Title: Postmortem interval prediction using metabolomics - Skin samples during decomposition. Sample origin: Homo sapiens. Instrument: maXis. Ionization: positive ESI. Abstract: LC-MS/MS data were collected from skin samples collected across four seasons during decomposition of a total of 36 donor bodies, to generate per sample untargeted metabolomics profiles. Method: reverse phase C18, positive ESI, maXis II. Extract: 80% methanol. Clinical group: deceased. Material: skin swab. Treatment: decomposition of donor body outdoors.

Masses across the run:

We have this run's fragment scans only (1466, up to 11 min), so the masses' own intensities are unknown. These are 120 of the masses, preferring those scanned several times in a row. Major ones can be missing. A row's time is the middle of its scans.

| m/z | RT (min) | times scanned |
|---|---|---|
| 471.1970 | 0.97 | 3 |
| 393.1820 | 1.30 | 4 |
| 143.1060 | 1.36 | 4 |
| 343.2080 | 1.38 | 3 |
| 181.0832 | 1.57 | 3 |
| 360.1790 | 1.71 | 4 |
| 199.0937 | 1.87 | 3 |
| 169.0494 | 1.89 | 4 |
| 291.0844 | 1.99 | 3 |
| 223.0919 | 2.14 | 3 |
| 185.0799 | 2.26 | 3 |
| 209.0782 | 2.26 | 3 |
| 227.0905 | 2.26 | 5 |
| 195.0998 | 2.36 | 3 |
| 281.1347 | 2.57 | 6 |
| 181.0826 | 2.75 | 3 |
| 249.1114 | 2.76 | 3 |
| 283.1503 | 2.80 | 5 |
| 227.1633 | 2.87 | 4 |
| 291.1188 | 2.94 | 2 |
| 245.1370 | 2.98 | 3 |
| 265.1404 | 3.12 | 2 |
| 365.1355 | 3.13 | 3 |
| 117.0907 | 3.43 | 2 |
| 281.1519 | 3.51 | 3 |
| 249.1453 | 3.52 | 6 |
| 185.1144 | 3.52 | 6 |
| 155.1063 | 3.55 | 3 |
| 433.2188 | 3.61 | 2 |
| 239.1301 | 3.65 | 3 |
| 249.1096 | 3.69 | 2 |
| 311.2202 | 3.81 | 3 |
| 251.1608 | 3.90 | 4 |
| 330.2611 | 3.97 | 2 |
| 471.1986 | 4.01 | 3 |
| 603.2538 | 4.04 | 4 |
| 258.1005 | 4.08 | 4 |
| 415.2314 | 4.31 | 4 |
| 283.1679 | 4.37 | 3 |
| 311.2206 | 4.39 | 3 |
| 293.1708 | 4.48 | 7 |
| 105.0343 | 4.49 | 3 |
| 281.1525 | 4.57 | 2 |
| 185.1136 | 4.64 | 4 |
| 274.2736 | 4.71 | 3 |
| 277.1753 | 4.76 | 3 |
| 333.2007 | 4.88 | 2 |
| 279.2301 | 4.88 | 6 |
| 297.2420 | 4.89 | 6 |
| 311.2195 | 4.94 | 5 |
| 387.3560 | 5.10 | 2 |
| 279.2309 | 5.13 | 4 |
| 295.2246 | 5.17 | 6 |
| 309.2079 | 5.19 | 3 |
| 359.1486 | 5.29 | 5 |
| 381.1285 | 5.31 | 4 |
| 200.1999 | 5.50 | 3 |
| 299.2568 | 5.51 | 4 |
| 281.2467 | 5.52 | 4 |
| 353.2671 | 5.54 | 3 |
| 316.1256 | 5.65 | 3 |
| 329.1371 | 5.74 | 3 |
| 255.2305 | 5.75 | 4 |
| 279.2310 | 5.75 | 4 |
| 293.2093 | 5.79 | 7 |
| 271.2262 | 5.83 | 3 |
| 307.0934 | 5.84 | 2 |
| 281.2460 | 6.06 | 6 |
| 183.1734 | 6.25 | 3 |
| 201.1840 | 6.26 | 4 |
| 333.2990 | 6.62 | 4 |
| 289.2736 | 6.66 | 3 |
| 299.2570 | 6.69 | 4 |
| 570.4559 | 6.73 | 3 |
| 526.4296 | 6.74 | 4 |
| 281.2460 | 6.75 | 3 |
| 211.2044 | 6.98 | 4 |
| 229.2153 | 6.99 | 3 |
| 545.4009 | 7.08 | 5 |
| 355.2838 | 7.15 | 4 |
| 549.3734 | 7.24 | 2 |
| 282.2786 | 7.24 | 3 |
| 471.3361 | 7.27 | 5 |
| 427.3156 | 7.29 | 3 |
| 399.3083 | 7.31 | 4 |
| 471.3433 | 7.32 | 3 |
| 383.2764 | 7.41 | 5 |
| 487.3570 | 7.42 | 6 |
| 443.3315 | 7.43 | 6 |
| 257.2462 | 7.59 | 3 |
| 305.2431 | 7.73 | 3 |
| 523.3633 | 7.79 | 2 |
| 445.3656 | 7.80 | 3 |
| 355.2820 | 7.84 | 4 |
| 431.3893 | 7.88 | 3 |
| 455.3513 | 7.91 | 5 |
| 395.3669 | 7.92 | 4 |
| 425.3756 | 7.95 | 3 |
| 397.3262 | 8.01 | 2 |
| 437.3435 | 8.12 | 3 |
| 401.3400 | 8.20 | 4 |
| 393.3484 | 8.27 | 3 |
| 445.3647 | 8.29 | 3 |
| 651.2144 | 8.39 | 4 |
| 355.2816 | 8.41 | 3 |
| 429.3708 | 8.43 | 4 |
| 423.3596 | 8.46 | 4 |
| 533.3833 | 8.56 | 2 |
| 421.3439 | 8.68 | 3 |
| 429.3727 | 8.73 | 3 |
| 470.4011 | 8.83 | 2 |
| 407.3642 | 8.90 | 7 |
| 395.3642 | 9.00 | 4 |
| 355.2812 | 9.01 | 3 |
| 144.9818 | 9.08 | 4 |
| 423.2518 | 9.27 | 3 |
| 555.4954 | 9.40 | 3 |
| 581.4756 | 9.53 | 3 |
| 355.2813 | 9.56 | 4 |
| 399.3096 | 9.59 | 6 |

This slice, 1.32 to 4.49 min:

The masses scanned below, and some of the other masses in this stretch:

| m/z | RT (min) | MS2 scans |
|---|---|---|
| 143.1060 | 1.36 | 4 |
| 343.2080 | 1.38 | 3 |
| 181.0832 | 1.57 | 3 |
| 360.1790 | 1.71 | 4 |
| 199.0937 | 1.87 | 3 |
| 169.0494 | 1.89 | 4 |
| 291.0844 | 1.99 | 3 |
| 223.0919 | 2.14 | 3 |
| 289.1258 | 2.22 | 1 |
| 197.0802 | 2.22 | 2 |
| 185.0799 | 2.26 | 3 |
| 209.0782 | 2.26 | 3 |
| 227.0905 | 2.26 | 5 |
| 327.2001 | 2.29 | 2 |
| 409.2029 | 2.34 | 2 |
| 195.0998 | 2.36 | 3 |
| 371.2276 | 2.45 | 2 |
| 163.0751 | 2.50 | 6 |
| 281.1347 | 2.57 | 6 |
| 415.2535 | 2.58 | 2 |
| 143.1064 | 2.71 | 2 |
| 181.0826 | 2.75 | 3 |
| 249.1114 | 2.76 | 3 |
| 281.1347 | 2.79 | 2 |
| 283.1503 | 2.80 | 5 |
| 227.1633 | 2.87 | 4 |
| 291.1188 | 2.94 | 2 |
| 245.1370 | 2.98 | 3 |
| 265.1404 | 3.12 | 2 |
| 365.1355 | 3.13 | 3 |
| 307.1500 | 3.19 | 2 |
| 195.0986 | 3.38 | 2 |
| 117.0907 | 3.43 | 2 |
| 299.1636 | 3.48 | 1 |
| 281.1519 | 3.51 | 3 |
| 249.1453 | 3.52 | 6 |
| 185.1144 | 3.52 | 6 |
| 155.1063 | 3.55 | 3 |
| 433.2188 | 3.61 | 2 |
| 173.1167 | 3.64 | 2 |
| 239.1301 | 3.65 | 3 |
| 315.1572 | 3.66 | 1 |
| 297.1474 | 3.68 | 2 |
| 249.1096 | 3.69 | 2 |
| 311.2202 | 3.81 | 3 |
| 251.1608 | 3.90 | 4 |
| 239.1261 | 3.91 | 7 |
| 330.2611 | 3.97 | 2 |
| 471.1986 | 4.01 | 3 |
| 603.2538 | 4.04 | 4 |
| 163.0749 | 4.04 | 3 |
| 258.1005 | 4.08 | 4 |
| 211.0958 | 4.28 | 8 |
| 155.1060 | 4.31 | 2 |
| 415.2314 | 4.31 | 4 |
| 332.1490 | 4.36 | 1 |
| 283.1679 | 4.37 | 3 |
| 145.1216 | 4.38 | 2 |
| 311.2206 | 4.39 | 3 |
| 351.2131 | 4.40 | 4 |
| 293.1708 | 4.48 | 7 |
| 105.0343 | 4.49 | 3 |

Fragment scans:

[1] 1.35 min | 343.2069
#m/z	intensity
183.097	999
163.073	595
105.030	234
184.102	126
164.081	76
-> Ion formula C16H32NaO6+; adduct and structure open.
Fragment ions:
- 183.097 = C8H16NaO3+ (C8H16O3 lost)

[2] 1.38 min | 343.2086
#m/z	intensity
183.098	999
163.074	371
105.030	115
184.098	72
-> Ion formula C16H32NaO6+; adduct and structure open.
Fragment ions:
- 183.098 = C8H16NaO3+ (C8H16O3 lost)

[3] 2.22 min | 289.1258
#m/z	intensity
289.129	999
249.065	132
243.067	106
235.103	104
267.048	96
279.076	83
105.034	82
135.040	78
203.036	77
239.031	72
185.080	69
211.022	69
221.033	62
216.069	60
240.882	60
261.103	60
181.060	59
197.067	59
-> Best ion formula, uncertain: C14H17N4O3+. A better scan would help confirm this.

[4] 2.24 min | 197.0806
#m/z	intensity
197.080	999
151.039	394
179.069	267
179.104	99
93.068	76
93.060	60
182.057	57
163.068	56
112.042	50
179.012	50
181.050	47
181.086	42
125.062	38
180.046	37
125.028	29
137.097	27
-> C10H13O4+; most likely C10H12O4 as [M+H]+. No structure assigned.
Ranked candidates for C10H12O4 [M+H]+:
- 6-(3-hydroxypropyl)-1,3-benzodioxol-5-ol, OCCCc1cc2c(cc1O)OCO2 0.14
- beta-Hydroxypropiovanillone, COc1cc(C(=O)CCO)ccc1O 0.06
- 6-(3-hydroxypropyl)-1,3-benzodioxol-4-ol, OCCCc1cc(O)c2c(c1)OCO2 0.03
- other 0.77
Fragment ions:
- 197.080 = precursor
- 181.050 = C9H9O4+ (CH4 lost)
- 179.069 = C10H11O3+ (H2O lost)
- 151.039 = C8H7O3+ (C2H6O lost)

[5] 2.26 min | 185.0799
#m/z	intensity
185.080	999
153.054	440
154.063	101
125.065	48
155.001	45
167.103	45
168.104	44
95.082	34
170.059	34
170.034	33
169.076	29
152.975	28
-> Ion formula C9H13O4+; adduct and structure open. May be an in-source fragment.
Fragment ions:
- 185.080 = precursor
- 153.054 = C8H9O3+ (CH4O lost)

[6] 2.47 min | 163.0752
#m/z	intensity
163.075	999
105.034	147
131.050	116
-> Ion formula C10H11O2+; adduct and structure open.
Fragment ions:
- 163.075 = precursor
- 131.050 = C9H7O+ (CH4O lost)
- 105.034 = C7H5O+ (C3H6O lost)

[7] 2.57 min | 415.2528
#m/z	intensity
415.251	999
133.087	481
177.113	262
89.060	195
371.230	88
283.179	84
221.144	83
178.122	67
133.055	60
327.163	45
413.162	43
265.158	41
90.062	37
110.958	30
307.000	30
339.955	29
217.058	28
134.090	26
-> [M+H]+ of C18H38O10. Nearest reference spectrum Nonaethylene glycol, OCCOCCOCCOCCOCCOCCOCCOCCOCCO; the fit is partial, so an isomer is as likely.
Fragment ions:
- 415.251 = precursor
- 371.230 = C16H35O9+ (C2H4O lost)
- 177.113 = C8H17O4+
- 133.087 = C6H13O3+
- 89.060 = C4H9O2+

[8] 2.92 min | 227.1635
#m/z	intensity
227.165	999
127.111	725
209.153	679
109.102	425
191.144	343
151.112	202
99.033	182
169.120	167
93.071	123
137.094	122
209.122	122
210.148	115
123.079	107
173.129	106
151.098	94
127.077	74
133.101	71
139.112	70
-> C13H23O3+; most likely C13H22O3 as [M+H]+. No structure assigned.
Fragment ions:
- 227.165 = precursor
- 209.153 = C13H21O2+ (H2O lost)
- 191.144 = C13H19O+ (2 H2O lost)
- 151.112 = C10H15O+ (C3H8O2 lost)
- 139.112 = C9H15O+ (C4H8O2 lost)
- 133.101 = C10H13+
- 127.111 = C8H15O+ (C5H8O2 lost)
- 127.077 = C7H11O2+ (C6H12O lost)
- 109.102 = C8H13+ (C5H10O3 lost)
- 93.071 = C7H9+ (C6H14O3 lost)

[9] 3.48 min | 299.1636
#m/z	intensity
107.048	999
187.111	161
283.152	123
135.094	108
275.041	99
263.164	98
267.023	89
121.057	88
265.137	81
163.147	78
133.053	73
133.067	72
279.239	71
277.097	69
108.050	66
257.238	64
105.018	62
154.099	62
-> Ion formula C19H23O3+; adduct and structure open.
Fragment ions:
- 187.111 = C13H15O+ (C6H8O2 lost)
- 163.147 = C12H19+ (C7H4O3 lost)
- 107.048 = C7H7O+ (C12H16O2 lost)

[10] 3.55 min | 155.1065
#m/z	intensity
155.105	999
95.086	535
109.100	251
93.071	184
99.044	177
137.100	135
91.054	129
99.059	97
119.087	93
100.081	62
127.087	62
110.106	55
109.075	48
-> Tentative: Godecke (C9H14O2, [M+H]+), O=C1CC2(CCCCC2)CO1, or a close isomer.
Fragment ions:
- 119.087 = C9H11+ (2 H2O lost)
- 109.100 = C8H13+ (CH2O2 lost)
- 95.086 = C7H11+ (C2H4O2 lost)
- 93.071 = C7H9+ (C2H6O2 lost)
- 91.054 = C7H7+

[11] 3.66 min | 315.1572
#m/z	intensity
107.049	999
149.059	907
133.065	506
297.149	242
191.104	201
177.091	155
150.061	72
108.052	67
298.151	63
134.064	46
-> Likely Platyphyllonol, O=C(CCc1ccc(O)cc1)CC(O)CCc1ccc(O)cc1 or a close isomer (C19H22O4, [M+H]+). Likely class: Diarylheptanoids.
Ranked candidates for C19H22O4 [M+H]+:
- Platyphyllonol, O=C(CCc1ccc(O)cc1)CC(O)CCc1ccc(O)cc1 0.18
- other 0.82
Fragment ions:
- 297.149 = C19H21O3+ (H2O lost)
- 177.091 = C11H13O2+ (C8H10O2 lost)
- 149.059 = C9H9O2+ (C10H14O2 lost)
- 133.065 = C9H9O+ (C10H14O3 lost)
- 107.049 = C7H7O+

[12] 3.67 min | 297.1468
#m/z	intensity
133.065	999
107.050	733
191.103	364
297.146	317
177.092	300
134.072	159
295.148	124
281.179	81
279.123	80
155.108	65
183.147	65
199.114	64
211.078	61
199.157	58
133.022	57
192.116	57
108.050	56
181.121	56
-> Comes out with scan 11, and the two masses fit one molecule, C19H22O4, as [M+H]+ there and [M+H-H2O]+ here. So this ion is probably C19H21O3+.
Ranked candidates for C19H20O3 [M+H]+:
- 1,7-bis(4-hydroxyphenyl)-6-hepten-3-one, O=C(CCC=Cc1ccc(O)cc1)CCc1ccc(O)cc1 0.11
- other 0.89
Fragment ions:
- 297.146 = precursor
- 211.078 = C14H11O2+ (C5H10O lost)
- 199.114 = C14H15O+ (C5H6O2 lost)
- 181.121 = C11H17O2+ (C8H4O lost)
- 177.092 = C11H13O2+ (C8H8O lost)
- 155.108 = C9H15O2+ (C10H6O lost)
- 133.065 = C9H9O+ (C10H12O2 lost)
- 107.050 = C7H7O+ (C12H14O2 lost)

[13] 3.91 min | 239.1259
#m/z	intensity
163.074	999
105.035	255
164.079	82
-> C13H19O4+; most likely C13H18O4 as [M+H]+. No structure assigned.
Fragment ions:
- 163.074 = C10H11O2+ (C3H8O2 lost)
- 105.035 = C7H5O+ (C6H14O3 lost)

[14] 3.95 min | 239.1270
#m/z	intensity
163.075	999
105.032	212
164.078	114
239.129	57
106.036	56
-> C13H19O4+; most likely C13H18O4 as [M+H]+. No structure assigned. Likely class: Benzene and substituted derivatives.
Fragment ions:
- 239.129 = precursor
- 163.075 = C10H11O2+ (C3H8O2 lost)
- 105.032 = C7H5O+ (C6H14O3 lost)

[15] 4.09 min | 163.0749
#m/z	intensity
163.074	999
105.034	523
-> Ion formula C10H11O2+; adduct and structure open. May be an in-source fragment.
Fragment ions:
- 163.074 = precursor
- 105.034 = C7H5O+ (C3H6O lost)

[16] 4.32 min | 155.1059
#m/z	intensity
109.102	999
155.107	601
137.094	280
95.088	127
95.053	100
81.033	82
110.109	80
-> Ion formula C9H15O2+; adduct and structure open.
Fragment ions:
- 155.107 = precursor
- 137.094 = C9H13O+ (H2O lost)
- 109.102 = C8H13+ (CH2O2 lost)
- 81.033 = C5H5O+ (C4H10O lost)

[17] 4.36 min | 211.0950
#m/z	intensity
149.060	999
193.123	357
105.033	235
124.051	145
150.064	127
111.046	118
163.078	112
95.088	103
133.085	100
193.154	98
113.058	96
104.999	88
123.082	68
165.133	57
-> [M+H]+ of C11H14O4, probably 2-(2-Hydroxyethoxy)ethyl benzoate, O=C(OCCOCCO)c1ccccc1. Likely class: Benzene and substituted derivatives. A better scan would help confirm this.
Ranked candidates for C11H14O4 [M+H]+:
- 2-(2-Hydroxyethoxy)ethyl benzoate, O=C(OCCOCCO)c1ccccc1 0.71
- other 0.29
Fragment ions:
- 149.060 = C9H9O2+ (piece *CCOC(=O)c1ccccc1)
- 123.082 = C8H11O+ (C3H4O3 lost)
- 113.058 = C6H9O2+ (C5H6O2 lost)
- 105.033 = C7H5O+ benzoyl

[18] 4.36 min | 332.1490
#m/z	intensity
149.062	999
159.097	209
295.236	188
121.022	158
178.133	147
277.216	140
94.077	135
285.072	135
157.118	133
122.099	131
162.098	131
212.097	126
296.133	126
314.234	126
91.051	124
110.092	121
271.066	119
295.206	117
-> Ion formula C18H22NO5+; adduct and structure open. A better scan would help confirm this. Some main peaks are unassigned, so the spectrum may be mixed.

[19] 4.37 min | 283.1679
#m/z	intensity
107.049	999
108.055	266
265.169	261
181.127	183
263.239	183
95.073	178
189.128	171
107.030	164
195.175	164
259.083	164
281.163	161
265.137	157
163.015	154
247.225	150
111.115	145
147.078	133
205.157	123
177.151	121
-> Ion formula C19H23O2+; adduct and structure open. A better scan would help confirm this.

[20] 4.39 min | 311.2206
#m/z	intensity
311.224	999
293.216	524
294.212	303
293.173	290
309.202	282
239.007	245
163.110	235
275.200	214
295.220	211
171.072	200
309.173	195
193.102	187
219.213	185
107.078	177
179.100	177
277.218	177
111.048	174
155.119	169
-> Ion formula C18H31O4+; adduct and structure open. A better scan would help confirm this. Some main peaks are unassigned, so the spectrum may be mixed.

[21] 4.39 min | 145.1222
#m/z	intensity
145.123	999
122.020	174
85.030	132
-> Best ion formula, uncertain: C8H17O2+. A better scan would help confirm this.

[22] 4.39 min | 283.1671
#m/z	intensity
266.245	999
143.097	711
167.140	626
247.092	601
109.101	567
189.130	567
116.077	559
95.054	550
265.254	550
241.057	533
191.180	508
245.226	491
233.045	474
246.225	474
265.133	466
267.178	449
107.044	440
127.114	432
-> Best ion formula, uncertain: C19H23O2+. A better scan would help confirm this. Some main peaks are unassigned, so the spectrum may be mixed.

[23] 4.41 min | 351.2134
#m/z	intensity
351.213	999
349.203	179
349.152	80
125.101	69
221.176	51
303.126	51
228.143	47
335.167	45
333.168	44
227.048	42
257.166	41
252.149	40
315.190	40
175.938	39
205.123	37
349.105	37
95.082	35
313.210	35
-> Best ion formula, uncertain: C20H31O5+. A better scan would help confirm this.

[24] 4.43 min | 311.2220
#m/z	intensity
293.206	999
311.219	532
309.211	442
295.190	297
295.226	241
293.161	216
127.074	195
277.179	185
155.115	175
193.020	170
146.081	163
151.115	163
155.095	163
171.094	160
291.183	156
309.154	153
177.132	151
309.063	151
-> Best ion formula, uncertain: C18H31O4+. A better scan would help confirm this. Some main peaks are unassigned, so the spectrum may be mixed.

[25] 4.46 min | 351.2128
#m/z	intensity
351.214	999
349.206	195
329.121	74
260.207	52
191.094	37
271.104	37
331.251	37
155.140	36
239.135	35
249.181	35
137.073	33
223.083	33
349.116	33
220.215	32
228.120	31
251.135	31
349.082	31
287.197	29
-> Best ion formula, uncertain: C20H31O5+. A better scan would help confirm this.

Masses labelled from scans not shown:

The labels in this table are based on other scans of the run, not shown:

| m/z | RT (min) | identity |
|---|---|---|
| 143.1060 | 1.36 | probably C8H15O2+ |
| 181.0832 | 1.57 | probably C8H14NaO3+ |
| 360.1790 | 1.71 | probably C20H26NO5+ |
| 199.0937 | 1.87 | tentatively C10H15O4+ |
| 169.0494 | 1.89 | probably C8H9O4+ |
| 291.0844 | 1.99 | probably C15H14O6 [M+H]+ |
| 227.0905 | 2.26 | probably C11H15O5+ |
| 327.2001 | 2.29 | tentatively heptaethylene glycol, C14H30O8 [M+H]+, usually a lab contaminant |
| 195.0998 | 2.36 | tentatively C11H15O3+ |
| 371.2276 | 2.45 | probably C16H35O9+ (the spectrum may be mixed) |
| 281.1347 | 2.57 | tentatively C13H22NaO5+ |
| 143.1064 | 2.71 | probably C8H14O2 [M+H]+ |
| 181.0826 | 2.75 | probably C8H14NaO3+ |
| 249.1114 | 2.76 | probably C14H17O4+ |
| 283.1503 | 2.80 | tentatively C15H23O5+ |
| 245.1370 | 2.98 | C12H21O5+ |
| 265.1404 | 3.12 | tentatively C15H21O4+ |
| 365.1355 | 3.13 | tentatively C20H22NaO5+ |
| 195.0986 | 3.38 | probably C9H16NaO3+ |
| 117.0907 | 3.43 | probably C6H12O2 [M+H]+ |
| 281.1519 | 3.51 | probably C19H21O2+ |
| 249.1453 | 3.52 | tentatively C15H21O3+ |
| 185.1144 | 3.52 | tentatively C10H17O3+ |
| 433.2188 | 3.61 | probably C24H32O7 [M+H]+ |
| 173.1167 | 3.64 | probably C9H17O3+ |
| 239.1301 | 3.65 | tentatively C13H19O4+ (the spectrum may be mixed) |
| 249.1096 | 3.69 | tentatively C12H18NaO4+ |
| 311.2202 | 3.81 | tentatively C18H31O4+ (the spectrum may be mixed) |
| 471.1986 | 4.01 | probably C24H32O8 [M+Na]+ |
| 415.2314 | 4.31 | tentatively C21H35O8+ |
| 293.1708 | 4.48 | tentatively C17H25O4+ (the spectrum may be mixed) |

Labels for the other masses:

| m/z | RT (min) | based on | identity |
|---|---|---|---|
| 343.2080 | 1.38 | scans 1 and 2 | C16H32NaO6+ |
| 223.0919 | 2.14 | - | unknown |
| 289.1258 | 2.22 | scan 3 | tentatively C14H17N4O3+ |
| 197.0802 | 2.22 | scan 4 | probably C10H12O4 [M+H]+ |
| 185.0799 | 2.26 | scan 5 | C9H13O4+ |
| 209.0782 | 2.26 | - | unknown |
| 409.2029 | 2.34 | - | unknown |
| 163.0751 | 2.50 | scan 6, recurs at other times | C10H11O2+ (perhaps background, or a peak's tail) |
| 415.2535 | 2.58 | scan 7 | tentatively Nonaethylene glycol or an isomer, C18H38O10 [M+H]+, usually a lab contaminant |
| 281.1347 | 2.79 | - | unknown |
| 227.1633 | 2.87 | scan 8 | probably C13H22O3 [M+H]+ |
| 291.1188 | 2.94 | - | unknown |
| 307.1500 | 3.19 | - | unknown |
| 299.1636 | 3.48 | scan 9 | C19H23O3+ |
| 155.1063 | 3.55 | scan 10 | tentatively Godecke or an isomer, C9H14O2 [M+H]+ |
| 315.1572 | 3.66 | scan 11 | likely Platyphyllonol or an isomer, C19H22O4 [M+H]+ |
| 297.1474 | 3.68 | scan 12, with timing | probably [M+H-H2O]+ of the molecule that gives 315.1572 (likely Platyphyllonol or an isomer) |
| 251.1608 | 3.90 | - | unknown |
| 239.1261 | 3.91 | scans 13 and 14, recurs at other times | probably C13H18O4 [M+H]+ (perhaps background, or a peak's tail) |
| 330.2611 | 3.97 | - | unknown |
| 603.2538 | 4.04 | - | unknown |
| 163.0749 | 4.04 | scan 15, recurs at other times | C10H11O2+ (perhaps background, or a peak's tail) |
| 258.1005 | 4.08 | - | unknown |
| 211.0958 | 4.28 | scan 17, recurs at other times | likely 2-(2-Hydroxyethoxy)ethyl benzoate, C11H14O4 [M+H]+, usually a lab contaminant (perhaps background, or a peak's tail) |
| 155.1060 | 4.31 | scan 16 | C9H15O2+ |
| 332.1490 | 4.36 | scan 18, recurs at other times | probably C18H22NO5+ (the spectrum may be mixed) (perhaps background, or a peak's tail) |
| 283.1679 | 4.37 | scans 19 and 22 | probably C19H23O2+ |
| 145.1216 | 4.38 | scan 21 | tentatively C8H17O2+ |
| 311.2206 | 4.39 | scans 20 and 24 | probably C18H31O4+ (the spectrum may be mixed) |
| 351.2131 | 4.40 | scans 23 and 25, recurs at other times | tentatively C20H31O5+ (perhaps background, or a peak's tail) |
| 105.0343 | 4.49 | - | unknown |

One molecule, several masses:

- At 3.66 min, 2 masses probably come from one molecule, likely Platyphyllonol or an isomer (C19H22O4): 315.1572 [M+H]+ and 297.1474 [M+H-H2O]+.